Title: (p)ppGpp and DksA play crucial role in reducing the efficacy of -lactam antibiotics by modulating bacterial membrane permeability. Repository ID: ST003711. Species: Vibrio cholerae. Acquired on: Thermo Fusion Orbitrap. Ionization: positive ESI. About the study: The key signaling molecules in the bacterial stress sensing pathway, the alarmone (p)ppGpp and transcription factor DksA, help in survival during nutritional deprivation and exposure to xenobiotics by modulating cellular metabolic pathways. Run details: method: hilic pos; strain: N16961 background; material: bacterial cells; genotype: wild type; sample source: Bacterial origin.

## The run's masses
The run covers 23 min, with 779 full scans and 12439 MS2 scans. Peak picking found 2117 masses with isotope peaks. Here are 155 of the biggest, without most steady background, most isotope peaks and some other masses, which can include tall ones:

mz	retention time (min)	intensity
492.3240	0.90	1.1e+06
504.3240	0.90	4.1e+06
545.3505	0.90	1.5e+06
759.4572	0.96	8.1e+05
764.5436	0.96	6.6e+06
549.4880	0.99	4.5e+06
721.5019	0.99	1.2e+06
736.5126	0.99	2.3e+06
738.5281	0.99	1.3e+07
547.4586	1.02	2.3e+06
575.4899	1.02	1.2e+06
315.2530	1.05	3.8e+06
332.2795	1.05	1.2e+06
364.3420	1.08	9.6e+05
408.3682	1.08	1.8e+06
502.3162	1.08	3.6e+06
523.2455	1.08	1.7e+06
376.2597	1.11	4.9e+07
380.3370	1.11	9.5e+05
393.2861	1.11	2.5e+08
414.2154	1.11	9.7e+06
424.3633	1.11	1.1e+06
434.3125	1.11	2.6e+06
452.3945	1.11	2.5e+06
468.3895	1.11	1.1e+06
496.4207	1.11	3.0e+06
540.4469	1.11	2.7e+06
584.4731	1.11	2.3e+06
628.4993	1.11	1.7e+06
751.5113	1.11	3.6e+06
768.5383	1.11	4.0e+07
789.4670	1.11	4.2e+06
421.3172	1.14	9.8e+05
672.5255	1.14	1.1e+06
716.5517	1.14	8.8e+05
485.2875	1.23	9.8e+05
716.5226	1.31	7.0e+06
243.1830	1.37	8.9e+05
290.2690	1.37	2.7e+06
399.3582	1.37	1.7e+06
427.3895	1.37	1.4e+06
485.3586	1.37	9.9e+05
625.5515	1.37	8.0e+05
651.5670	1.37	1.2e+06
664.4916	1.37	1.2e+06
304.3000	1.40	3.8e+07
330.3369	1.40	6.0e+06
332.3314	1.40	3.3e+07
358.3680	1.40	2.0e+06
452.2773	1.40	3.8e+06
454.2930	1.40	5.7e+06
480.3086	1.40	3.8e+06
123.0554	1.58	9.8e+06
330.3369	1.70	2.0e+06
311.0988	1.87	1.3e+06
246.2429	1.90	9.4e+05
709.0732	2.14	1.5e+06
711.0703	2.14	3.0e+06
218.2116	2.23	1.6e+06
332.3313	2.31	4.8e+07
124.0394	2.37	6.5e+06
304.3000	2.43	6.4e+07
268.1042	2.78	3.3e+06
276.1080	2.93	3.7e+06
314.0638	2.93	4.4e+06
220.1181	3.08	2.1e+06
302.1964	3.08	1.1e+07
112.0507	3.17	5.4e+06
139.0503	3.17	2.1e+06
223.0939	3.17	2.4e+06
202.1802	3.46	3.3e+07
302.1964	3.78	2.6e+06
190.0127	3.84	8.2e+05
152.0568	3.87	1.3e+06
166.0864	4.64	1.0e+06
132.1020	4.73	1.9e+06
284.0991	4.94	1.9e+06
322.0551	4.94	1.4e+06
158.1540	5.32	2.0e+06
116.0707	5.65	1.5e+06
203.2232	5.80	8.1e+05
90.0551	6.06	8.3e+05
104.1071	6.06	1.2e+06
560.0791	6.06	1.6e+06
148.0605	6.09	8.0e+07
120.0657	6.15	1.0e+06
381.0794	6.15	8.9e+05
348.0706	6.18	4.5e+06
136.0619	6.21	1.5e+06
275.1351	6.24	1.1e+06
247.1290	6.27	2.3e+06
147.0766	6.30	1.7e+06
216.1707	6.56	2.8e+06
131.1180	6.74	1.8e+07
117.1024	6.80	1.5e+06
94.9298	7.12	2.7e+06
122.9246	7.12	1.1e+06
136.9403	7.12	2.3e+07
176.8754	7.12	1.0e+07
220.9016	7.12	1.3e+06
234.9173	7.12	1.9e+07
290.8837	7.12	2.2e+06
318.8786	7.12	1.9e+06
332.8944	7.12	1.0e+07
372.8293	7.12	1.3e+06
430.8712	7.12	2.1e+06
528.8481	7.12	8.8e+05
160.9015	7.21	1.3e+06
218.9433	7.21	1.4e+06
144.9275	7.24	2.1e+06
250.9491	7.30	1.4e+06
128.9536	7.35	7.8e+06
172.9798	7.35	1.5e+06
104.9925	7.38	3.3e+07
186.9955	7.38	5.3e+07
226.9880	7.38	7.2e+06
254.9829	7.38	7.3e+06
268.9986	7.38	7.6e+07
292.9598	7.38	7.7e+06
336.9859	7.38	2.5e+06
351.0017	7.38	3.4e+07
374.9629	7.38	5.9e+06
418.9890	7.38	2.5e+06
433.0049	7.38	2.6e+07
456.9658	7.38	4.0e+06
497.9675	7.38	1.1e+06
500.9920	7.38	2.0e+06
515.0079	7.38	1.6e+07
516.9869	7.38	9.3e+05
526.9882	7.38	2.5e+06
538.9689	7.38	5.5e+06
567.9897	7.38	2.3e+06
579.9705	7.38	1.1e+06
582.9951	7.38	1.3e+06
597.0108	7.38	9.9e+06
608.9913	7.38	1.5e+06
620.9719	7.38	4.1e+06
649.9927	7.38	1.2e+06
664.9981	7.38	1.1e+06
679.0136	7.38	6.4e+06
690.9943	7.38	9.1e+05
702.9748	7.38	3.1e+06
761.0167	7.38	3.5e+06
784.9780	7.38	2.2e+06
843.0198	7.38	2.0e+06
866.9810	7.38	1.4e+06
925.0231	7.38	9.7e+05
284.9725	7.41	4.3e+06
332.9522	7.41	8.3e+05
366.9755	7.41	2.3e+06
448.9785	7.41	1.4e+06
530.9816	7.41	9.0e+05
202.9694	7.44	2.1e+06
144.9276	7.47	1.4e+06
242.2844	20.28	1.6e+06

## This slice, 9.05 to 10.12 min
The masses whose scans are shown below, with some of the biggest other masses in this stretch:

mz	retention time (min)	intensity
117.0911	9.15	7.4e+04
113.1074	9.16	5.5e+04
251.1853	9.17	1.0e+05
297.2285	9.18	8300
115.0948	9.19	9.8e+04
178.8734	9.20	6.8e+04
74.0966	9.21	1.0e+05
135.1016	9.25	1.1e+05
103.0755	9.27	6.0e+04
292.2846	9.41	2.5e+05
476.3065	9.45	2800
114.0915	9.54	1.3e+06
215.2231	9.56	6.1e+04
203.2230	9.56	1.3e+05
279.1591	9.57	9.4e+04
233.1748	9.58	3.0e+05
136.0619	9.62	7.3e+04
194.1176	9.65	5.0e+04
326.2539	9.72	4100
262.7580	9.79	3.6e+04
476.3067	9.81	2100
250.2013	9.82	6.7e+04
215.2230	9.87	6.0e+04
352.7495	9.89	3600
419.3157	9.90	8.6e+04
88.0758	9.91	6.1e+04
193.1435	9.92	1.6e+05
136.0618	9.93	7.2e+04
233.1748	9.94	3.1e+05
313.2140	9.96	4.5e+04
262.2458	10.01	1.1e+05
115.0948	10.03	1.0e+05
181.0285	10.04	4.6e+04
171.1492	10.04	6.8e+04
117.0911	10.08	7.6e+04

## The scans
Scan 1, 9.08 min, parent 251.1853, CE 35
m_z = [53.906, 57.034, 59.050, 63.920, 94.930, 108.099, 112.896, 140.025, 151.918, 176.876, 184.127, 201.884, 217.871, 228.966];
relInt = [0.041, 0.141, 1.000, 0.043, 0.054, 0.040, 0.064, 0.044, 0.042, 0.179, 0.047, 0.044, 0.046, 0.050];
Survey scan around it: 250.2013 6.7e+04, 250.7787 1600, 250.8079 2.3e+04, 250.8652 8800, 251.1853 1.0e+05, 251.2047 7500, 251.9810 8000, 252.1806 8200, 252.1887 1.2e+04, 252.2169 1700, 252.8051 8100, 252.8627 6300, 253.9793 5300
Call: Ion C12H27O5+, likely [M+H]+ of C12H26O5; structure open. (p = 0.93). Class: Organooxygen compounds. A better scan would help confirm this.
Annotated peaks:
  57.034: C3H5O+
  59.050: C3H7O+
Ranked candidates for C12H26O5 [M+H]+:
  Tetrapropylene glycol, CC(O)COC(C)COC(C)COC(C)CO, p=0.48
  CC(O)COCC(C)OC(C)COCC(C)O, p=0.06
  1-[2-[2-(2-hydroxypropoxy)propoxy]propoxy]propan-2-ol, CC(O)COCC(C)OCC(C)OCC(C)O, p=0.05
  3-[3-[3-(3-hydroxypropoxy)propoxy]propoxy]propan-1-ol, OCCCOCCCOCCCOCCCO, p=0.03
  something else, p=0.38

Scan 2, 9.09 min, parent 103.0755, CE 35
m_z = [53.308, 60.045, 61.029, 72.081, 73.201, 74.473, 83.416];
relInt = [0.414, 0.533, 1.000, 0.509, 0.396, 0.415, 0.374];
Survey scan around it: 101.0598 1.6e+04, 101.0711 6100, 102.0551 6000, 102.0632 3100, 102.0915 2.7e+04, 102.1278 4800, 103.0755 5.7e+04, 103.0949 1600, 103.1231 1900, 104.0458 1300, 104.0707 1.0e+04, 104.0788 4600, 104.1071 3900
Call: Ion formula C5H11O2+; adduct and structure open. May be an in-source fragment. Some main peaks are unassigned, so the spectrum may be mixed.

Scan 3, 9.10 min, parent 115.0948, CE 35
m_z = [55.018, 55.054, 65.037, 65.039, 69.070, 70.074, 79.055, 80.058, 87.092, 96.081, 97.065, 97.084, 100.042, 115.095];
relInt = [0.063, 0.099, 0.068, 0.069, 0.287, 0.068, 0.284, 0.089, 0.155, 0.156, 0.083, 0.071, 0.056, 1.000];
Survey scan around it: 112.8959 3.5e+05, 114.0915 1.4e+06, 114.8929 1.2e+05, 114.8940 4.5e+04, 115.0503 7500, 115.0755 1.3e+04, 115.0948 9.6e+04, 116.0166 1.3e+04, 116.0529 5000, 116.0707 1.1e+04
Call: [M+H]+ of C6H11NO; best candidate, uncertain: Caprolactam, OC1=NCCCCC1. What was isolated is the M+1 isotope of that ion. (p = 0.68) The spectrum may be mixed.

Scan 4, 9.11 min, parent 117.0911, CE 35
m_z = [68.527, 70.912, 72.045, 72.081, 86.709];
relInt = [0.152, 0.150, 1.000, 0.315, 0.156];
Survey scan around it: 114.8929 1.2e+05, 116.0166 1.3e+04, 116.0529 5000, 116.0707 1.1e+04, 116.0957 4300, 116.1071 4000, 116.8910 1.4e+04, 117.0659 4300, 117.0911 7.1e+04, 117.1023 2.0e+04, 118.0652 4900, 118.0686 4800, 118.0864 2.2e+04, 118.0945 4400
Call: Ion C6H13O2+, likely [M+H]+ of C6H12O2; structure open. Some main peaks are unassigned, so the spectrum may be mixed.

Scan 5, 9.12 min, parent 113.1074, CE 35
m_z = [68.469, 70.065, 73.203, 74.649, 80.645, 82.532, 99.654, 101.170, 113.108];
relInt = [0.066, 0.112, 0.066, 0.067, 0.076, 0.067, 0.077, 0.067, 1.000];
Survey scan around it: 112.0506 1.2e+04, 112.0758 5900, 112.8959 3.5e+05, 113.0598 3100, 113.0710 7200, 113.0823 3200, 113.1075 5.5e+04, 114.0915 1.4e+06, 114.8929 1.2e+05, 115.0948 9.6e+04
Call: Ion formula C6H13N2+; adduct and structure open. A better scan would help confirm this. The spectrum may be mixed.

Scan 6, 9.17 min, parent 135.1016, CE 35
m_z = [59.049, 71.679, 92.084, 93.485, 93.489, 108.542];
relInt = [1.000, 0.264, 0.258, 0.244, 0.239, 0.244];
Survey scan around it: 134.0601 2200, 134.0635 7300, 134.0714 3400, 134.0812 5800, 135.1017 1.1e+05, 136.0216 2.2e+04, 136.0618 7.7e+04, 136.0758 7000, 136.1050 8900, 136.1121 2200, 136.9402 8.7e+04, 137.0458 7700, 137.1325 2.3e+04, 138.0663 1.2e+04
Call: Ion formula C6H15O3+; adduct and structure open. A better scan would help confirm this.

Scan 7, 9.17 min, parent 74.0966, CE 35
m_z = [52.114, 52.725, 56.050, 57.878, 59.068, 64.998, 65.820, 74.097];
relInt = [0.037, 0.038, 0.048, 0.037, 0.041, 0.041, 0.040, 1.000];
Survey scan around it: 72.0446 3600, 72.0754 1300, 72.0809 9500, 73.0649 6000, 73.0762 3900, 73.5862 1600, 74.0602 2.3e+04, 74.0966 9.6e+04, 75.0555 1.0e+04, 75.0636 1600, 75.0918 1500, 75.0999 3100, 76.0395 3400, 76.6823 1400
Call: Ion formula probably C4H12N+.

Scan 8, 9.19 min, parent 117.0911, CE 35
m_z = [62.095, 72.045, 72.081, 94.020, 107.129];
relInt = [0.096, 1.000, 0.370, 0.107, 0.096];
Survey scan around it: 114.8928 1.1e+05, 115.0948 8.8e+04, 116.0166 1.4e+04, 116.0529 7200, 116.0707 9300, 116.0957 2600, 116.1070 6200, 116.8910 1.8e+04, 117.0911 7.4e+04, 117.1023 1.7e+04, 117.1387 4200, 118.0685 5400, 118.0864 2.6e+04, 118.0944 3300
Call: Ion C6H13O2+, likely [M+H]+ of C6H12O2; structure open. Some main peaks are unassigned, so the spectrum may be mixed.

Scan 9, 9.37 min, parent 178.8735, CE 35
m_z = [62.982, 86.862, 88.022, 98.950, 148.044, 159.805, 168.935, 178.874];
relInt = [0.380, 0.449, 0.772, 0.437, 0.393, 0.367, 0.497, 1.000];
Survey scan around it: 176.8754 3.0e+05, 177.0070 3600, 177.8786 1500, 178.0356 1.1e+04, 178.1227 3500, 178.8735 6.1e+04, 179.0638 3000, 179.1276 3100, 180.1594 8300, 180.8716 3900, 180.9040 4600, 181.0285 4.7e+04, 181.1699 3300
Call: Likely inorganic or metal-containing ion. (p = 0.65)

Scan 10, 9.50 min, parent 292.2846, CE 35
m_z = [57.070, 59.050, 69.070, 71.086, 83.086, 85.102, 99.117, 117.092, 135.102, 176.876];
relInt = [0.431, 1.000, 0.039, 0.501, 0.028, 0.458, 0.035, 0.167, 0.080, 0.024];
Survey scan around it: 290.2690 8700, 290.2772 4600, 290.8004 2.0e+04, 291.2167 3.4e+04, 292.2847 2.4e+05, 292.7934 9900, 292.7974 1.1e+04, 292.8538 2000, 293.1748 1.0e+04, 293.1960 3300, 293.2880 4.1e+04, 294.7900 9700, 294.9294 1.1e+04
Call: Ion C16H38NO3+, likely [M+NH4]+ of C16H34O3; structure open. (p = 0.95).
Annotated peaks:
  57.070: C4H9+
  59.050: C3H7O+
  71.086: C5H11+
  85.102: C6H13+
  117.092: C6H13O2+
  135.102: C6H15O3+

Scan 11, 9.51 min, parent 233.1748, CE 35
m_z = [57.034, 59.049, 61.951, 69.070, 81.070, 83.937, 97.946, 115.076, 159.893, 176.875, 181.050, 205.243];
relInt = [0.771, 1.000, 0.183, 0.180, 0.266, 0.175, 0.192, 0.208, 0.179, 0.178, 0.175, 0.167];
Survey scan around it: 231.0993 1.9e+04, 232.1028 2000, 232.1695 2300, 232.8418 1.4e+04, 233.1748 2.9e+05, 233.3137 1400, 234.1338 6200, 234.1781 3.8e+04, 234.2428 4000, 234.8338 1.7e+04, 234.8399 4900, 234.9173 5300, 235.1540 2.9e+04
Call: Ion formula C12H25O4+; adduct and structure open. (p = 0.91).
Annotated peaks:
  57.034: C3H5O+
  59.049: C3H7O+
  69.070: C5H9+
  81.070: C6H9+
  115.076: C6H11O2+
Ranked candidates for C12H24O4 [M+H]+:
  3-[3-(3-prop-2-enoxypropoxy)propoxy]propan-1-ol, C=CCOCCCOCCCOCCCO, p=0.14
  C=CCOCC(C)OCC(C)OCC(C)O, p=0.05
  CC=COC(C)COCC(C)OCC(C)O (in silico), p=0.04
  CCC(O)C1(C)OC(C)(C)OC1C(C)CO (in silico), p=0.03
  something else, p=0.74

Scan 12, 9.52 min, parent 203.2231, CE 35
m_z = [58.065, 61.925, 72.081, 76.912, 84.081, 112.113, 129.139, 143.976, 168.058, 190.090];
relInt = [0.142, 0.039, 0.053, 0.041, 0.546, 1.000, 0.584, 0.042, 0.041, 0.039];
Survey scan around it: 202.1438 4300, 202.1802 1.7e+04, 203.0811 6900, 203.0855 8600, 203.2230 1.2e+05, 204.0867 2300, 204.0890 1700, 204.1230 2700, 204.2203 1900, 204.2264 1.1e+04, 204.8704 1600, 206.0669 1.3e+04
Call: Spermine, C10H26N4, [M+H]+, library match (level 2). SMILES NCCCNCCCCNCCCN.
Annotated peaks:
  58.065: C3H8N+
  72.081: C4H10N+
  84.081: C5H10N+
  129.139: C7H17N2+ (*CCCCNCCCN)

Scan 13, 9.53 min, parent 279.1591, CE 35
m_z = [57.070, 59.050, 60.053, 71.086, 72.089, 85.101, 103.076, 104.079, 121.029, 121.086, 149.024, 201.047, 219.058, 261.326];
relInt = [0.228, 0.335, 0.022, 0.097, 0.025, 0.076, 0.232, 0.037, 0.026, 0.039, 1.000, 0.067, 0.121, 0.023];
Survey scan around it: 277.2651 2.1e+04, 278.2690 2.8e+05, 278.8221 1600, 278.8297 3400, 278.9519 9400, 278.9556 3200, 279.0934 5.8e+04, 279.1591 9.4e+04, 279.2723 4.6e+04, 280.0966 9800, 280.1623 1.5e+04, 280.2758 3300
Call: Ion formula C16H23O4+; adduct and structure open. (p = 1.00).
Annotated peaks:
  57.070: C4H9+
  59.050: C3H7O+
  71.086: C5H11+
  85.101: C6H13+
  103.076: C5H11O2+
  149.024: C8H5O3+
Ranked candidates for C16H22O4 [M+H]+:
  Octyl hydrogen phthalate, CCCCCCCCOC(=O)c1ccccc1C(=O)O, p=0.15
  Diisobutyl phthalate, CC(C)COC(=O)c1ccccc1C(=O)OCC(C)C, p=0.06
  Dibutyl phthalate, CCCCOC(=O)c1ccccc1C(=O)OCCCC, p=0.05
  something else, p=0.74

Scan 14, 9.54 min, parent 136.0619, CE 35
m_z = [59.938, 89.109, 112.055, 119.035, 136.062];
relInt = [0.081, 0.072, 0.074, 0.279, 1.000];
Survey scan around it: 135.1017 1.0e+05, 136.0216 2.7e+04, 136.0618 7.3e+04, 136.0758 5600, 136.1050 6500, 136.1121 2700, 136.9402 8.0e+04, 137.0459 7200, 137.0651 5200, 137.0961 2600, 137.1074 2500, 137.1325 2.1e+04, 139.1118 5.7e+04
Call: Ion formula C5H6N5+; adduct and structure open. (p = 1.00).
Annotated peaks:
  119.035: C5H3N4+ (NH3 lost)
  136.062: precursor

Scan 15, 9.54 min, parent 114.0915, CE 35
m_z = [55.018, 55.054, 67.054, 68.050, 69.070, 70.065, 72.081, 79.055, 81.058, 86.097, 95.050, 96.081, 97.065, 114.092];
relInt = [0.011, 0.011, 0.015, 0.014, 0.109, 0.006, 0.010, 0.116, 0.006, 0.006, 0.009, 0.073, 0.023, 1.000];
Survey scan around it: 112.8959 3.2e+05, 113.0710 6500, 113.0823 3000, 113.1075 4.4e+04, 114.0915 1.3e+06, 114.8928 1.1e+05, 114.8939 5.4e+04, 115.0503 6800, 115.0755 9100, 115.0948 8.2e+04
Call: Ion formula C6H12NO+; adduct and structure open. (p = 1.00).
Annotated peaks:
  55.018: C3H3O+ (C3H9N lost)
  55.054: C4H7+ (C2H5NO lost)
  67.054: C5H7+ (CH5NO lost)
  68.050: C4H6N+ (C2H6O lost)
  69.070: C5H9+ (CH3NO lost)
  70.065: C4H8N+ (C2H4O lost)
  72.081: C4H10N+ (C2H2O lost)
  79.055: C6H7+ (H2O + NH3 lost)
  86.097: C5H12N+ (CO lost)
  96.081: C6H10N+ (H2O lost)
  97.065: C6H9O+ (NH3 lost)
  114.092: precursor

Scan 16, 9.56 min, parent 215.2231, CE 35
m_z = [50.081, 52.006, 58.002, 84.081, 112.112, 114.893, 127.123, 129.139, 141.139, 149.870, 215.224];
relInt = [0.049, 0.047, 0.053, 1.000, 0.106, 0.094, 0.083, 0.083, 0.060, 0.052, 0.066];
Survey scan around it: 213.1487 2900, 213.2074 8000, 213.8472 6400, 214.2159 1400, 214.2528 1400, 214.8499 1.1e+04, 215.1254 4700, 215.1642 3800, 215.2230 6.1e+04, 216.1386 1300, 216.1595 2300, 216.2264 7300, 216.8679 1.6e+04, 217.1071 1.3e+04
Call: Ion C11H27N4+, likely [M+H]+ of C11H26N4; structure open. (p = 0.95). Class: Organonitrogen compounds.
Annotated peaks:
  84.081: C5H10N+
  112.112: C7H14N+
  127.123: C7H15N2+ (C4H12N2 lost)
  129.139: C7H17N2+ (C4H10N2 lost)
  141.139: C8H17N2+ (C3H10N2 lost)
  215.224: precursor
Ranked candidates for C11H26N4 [M+H]+:
  C=NCCCNCCCCNCCCN, p=0.23
  1,4,8,12-tetrazacyclopentadecane, C1CNCCCNCCNCCCNC1, p=0.06
  1,4,7,11-tetrazacyclopentadecane, C1CCNCCNCCNCCCNC1, p=0.04
  something else, p=0.67

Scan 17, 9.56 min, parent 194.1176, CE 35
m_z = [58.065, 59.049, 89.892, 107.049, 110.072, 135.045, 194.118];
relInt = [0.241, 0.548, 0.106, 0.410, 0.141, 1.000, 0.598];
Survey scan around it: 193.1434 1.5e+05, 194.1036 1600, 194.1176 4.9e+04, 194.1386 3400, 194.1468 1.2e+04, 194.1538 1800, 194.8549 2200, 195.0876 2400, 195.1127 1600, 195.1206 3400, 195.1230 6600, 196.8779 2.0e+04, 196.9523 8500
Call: Ion formula C11H16NO2+; adduct and structure open. (p = 1.00).
Annotated peaks:
  58.065: C3H8N+
  59.049: C3H7O+
  107.049: C7H7O+ (C4H9NO lost)
  135.045: C8H7O2+ (C3H9N lost)
  194.118: precursor
Ranked candidates for C11H16NO2 [M]+:
  (4-carboxyphenyl)methyl-trimethylazanium, C[N+](C)(C)Cc1ccc(C(=O)O)cc1, p=0.33
  something else, p=0.67

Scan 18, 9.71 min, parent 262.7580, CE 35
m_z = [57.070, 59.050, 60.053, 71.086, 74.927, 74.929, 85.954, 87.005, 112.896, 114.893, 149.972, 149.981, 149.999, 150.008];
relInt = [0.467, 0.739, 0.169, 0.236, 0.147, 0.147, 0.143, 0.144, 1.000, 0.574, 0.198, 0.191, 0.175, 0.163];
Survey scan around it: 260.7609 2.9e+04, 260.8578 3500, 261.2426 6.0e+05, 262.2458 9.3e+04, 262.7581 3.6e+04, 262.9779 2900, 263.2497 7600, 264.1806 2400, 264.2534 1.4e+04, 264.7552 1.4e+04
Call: By mass alone: 59.050 C3H7O+, 57.070 C4H9+. The spectrum may be mixed.

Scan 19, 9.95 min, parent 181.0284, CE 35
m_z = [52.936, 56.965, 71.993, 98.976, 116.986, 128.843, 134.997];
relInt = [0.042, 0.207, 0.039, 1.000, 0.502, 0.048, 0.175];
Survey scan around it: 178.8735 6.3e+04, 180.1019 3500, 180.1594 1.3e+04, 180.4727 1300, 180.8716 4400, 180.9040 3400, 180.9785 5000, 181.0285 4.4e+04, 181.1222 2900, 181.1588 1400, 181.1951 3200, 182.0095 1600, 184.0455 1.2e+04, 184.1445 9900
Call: Likely inorganic or metal-containing ion. (p = 0.80)

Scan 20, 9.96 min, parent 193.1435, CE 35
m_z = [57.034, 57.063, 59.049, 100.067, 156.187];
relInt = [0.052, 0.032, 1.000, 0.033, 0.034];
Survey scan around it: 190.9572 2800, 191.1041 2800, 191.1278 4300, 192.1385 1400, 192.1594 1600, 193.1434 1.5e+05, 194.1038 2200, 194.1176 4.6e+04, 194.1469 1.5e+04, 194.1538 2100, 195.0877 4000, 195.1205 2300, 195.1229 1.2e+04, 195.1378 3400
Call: Ion C9H21O4+, likely [M+H]+ of C9H20O4; structure open. (p = 0.72).
Annotated peaks:
  57.034: C3H5O+
  59.049: C3H7O+

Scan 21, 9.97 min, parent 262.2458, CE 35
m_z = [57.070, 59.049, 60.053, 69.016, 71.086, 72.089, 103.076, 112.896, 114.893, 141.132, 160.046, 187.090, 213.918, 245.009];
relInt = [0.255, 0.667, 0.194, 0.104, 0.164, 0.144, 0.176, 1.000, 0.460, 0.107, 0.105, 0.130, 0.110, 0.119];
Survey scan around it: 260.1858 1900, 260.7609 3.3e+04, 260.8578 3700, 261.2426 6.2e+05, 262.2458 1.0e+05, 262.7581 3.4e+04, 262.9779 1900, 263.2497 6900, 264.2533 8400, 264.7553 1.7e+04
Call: Ion formula C15H33O3+; adduct and structure open. What was isolated is the M+1 isotope of that ion.

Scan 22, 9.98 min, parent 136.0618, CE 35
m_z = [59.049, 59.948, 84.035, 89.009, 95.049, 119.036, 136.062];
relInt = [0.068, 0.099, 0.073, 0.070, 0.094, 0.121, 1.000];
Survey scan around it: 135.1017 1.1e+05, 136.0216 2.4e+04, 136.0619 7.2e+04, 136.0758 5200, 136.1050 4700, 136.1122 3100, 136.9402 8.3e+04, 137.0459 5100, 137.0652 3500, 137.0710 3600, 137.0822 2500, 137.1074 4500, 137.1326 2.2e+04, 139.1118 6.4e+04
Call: Ion formula C5H6N5+; adduct and structure open.

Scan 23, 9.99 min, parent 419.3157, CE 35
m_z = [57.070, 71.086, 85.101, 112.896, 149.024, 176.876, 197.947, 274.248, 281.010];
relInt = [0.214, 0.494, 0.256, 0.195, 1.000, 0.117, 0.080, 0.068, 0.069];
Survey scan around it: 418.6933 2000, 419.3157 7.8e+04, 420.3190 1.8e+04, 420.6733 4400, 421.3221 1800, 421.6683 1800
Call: Ranked ion formulas (unconfirmed): C26H43O4+ 0.81. If right, neutral C26H42O4, [M+H]+. Under C26H43O4+: peaks explained: 149.024 C8H5O3+, 85.101 C6H13+, 71.086 C5H11+, 57.070 C4H9+.

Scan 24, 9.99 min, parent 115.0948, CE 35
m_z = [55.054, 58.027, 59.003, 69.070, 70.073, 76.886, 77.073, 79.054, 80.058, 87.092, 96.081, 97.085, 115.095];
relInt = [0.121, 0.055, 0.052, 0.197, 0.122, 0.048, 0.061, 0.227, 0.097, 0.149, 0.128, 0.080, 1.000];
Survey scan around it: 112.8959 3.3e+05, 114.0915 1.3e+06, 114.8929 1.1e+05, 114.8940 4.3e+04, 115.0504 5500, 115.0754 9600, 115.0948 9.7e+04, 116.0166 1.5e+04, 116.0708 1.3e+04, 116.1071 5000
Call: [M+H]+ of C6H11NO; best candidate, uncertain: Caprolactam, OC1=NCCCCC1. What was isolated is the M+1 isotope of that ion. (p = 0.68) The spectrum may be mixed.

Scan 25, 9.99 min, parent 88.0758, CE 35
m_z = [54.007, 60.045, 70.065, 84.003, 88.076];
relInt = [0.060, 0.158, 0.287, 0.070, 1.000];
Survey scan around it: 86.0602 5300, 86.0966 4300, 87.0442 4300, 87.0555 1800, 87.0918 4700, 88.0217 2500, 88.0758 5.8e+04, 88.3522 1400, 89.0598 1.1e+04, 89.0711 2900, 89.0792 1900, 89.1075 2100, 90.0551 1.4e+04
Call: Ion C4H10NO+, likely [M+H]+ of C4H9NO; structure open. (p = 0.80).
Annotated peaks:
  60.045: C2H6NO+ (C2H4 lost)
  70.065: C4H8N+ (H2O lost)
  88.076: precursor
Ranked candidates for C4H9NO [M+H]+:
  2-aminobut-3-en-2-ol, C=CC(C)(N)O, p=0.17
  1-ethylaziridin-2-ol, CCN1CC1O, p=0.08
  2-(1-Aziridinyl)ethanol, OCCN1CC1, p=0.07
  something else, p=0.68

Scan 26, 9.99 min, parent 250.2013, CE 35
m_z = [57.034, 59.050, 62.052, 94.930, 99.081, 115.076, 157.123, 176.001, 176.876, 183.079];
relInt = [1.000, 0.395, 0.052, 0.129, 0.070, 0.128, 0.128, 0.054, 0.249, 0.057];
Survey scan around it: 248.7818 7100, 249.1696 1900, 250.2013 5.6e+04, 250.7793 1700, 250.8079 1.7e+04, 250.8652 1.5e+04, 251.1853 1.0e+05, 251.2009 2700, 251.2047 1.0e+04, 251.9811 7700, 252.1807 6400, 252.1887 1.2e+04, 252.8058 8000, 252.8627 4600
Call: Ion formula probably C12H28NO4+. (p = 0.67).
Annotated peaks:
  57.034: C3H5O+
  59.050: C3H7O+
  99.081: C6H11O+
  115.076: C6H11O2+
  157.123: C9H17O2+
Ranked candidates for C12H24O4 [M+NH4]+:
  C=CCOCC(C)OCC(C)OCC(C)O, p=0.31
  2-[2-(2-prop-2-enoxypropoxy)propoxy]propan-1-ol, C=CCOC(C)COC(C)COC(C)CO, p=0.05
  something else, p=0.64

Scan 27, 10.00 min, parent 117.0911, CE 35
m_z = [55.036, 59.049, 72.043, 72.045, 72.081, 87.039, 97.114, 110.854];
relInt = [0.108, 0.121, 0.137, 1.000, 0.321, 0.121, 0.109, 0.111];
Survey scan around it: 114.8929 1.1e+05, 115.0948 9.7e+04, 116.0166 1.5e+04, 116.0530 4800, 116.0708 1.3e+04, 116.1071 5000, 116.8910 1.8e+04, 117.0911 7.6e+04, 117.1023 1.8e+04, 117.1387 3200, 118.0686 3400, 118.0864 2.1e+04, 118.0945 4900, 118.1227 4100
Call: Ion formula C6H13O2+; adduct and structure open. A better scan would help confirm this. Some main peaks are unassigned, so the spectrum may be mixed.

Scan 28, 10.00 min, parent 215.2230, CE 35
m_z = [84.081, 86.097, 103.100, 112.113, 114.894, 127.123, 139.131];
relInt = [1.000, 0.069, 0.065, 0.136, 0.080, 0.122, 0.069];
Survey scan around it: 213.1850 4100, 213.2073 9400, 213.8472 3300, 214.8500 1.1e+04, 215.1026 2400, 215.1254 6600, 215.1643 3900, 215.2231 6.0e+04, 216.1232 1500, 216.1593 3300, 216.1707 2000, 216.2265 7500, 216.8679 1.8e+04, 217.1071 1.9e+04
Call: Ion formula probably C11H27N4+. (p = 0.54). Class: Organonitrogen compounds.
Annotated peaks:
  84.081: C5H10N+
  86.097: C5H12N+
  112.113: C7H14N+
  127.123: C7H15N2+ (C4H12N2 lost)
Ranked candidates for C11H26N4 [M+H]+:
  1,4,8,12-tetrazacyclopentadecane, C1CNCCCNCCNCCCNC1, p=0.15
  1,4,7,11-tetrazacyclopentadecane, C1CCNCCNCCNCCCNC1, p=0.05
  something else, p=0.80

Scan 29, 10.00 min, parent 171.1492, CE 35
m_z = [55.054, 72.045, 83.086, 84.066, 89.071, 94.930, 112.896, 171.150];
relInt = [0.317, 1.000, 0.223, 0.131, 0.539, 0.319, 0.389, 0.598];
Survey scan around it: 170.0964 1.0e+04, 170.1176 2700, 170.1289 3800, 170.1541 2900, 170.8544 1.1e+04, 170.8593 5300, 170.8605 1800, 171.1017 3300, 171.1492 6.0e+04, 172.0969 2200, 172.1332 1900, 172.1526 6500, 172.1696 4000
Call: [M+H]+ of C9H18N2O; best candidate, uncertain: 3-Cyclohexyl-1,1-dimethylurea, CN(C)C(=O)NC1CCCCC1. (p = 0.60).
Annotated peaks:
  55.054: C4H7+
  72.045: C3H6NO+ (C6H13N lost)
  83.086: C6H11+ (C3H8N2O lost)
  89.071: C3H9N2O+ (C6H10 lost)
  171.150: precursor
Ranked candidates for C9H18N2O [M+H]+:
  3-Cyclohexyl-1,1-dimethylurea, CN(C)C(=O)NC1CCCCC1, p=0.60
  N,N,4,4,6-pentamethyl-5,6-dihydro-1,3-oxazin-2-amine, CC1CC(C)(C)N=C(N(C)C)O1, p=0.05
  something else, p=0.35

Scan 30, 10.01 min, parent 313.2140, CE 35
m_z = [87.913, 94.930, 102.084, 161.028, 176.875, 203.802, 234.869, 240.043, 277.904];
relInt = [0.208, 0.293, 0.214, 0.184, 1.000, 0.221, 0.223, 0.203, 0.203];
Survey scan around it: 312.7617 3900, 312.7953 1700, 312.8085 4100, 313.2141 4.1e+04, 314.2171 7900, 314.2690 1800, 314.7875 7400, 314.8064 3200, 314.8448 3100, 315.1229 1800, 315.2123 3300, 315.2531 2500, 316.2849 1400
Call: Ion formula C16H34KO3+; adduct and structure open. This ion alone may not settle the call. Some main peaks are unassigned, so the spectrum may be mixed.

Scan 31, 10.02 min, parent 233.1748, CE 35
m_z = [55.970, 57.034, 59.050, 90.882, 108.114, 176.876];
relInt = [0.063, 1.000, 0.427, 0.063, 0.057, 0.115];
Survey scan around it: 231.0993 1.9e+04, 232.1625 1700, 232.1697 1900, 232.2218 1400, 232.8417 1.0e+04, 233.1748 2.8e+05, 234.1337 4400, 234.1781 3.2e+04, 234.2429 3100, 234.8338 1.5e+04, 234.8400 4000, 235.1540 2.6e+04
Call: Ion formula probably C12H25O4+. (p = 0.88).
Annotated peaks:
  57.034: C3H5O+
  59.050: C3H7O+
Ranked candidates:
  CC(O)COC(C)COCC(C)OCC(C)O as [M+H-H2O]+, p=0.04
  Tetrapropylene glycol, CC(O)COC(C)COC(C)COC(C)CO as [M+H-H2O]+, p=0.04
  CC=COCC(C)OCC(C)OCC(C)O as [M+H]+, p=0.03
  something else, p=0.89

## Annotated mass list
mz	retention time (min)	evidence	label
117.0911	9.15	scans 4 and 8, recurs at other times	probably C6H12O2 [M+H]+ (the spectrum may be mixed) (perhaps background, or a peak's tail)
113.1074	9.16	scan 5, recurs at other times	probably C6H13N2+ (the spectrum may be mixed) (perhaps background, or a peak's tail)
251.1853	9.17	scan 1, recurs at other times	probably C12H26O5 [M+H]+ (perhaps background, or a peak's tail)
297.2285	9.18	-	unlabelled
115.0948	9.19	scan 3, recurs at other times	perhaps an isotope peak of C6H12NO+ (perhaps background, or a peak's tail)
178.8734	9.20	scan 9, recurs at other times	probably an inorganic or metal-containing ion (perhaps background, or a peak's tail)
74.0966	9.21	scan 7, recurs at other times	tentatively C4H12N+ (perhaps background, or a peak's tail)
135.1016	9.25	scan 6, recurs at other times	probably C6H15O3+ (perhaps background, or a peak's tail)
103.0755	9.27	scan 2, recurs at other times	probably C5H11O2+ (the spectrum may be mixed) (perhaps background, or a peak's tail)
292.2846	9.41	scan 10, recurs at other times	probably C16H34O3 [M+NH4]+ (perhaps background, or a peak's tail)
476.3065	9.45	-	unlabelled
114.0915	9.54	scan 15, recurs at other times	C6H12NO+ (perhaps background, or a peak's tail)
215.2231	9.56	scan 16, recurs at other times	probably C11H26N4 [M+H]+ (perhaps background, or a peak's tail)
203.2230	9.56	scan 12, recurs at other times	putatively Spermine, C10H26N4 [M+H]+ (perhaps background, or a peak's tail)
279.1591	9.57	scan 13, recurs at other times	C16H23O4+ (perhaps background, or a peak's tail)
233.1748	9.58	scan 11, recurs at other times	C12H25O4+ (perhaps background, or a peak's tail)
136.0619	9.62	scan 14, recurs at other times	C5H6N5+ (perhaps background, or a peak's tail)
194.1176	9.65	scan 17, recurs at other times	C11H16NO2+ (perhaps background, or a peak's tail)
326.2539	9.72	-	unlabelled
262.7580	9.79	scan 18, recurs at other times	unlabelled (perhaps background, or a peak's tail)
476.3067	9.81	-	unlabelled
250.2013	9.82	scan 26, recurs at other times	tentatively C12H28NO4+ (perhaps background, or a peak's tail)
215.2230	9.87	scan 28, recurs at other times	tentatively C11H27N4+ (perhaps background, or a peak's tail)
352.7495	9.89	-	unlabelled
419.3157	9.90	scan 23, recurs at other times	unlabelled (perhaps background, or a peak's tail)
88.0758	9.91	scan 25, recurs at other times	probably C4H9NO [M+H]+ (perhaps background, or a peak's tail)
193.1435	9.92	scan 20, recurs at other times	probably C9H20O4 [M+H]+ (perhaps background, or a peak's tail)
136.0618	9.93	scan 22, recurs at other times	probably C5H6N5+ (perhaps background, or a peak's tail)
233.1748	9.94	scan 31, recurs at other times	tentatively C12H25O4+ (perhaps background, or a peak's tail)
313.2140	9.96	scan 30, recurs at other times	probably C16H34KO3+ (the spectrum may be mixed) (perhaps background, or a peak's tail)
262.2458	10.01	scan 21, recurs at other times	perhaps an isotope peak of C15H33O3+ (perhaps background, or a peak's tail)
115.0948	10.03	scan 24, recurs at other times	perhaps an isotope peak of C6H12NO+ (perhaps background, or a peak's tail)
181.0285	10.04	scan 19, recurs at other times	probably an inorganic or metal-containing ion (perhaps background, or a peak's tail)
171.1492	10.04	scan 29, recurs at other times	tentatively 3-Cyclohexyl-1,1-dimethylurea, C9H18N2O [M+H]+ (perhaps background, or a peak's tail)
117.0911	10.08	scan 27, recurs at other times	probably C6H13O2+ (the spectrum may be mixed) (perhaps background, or a peak's tail)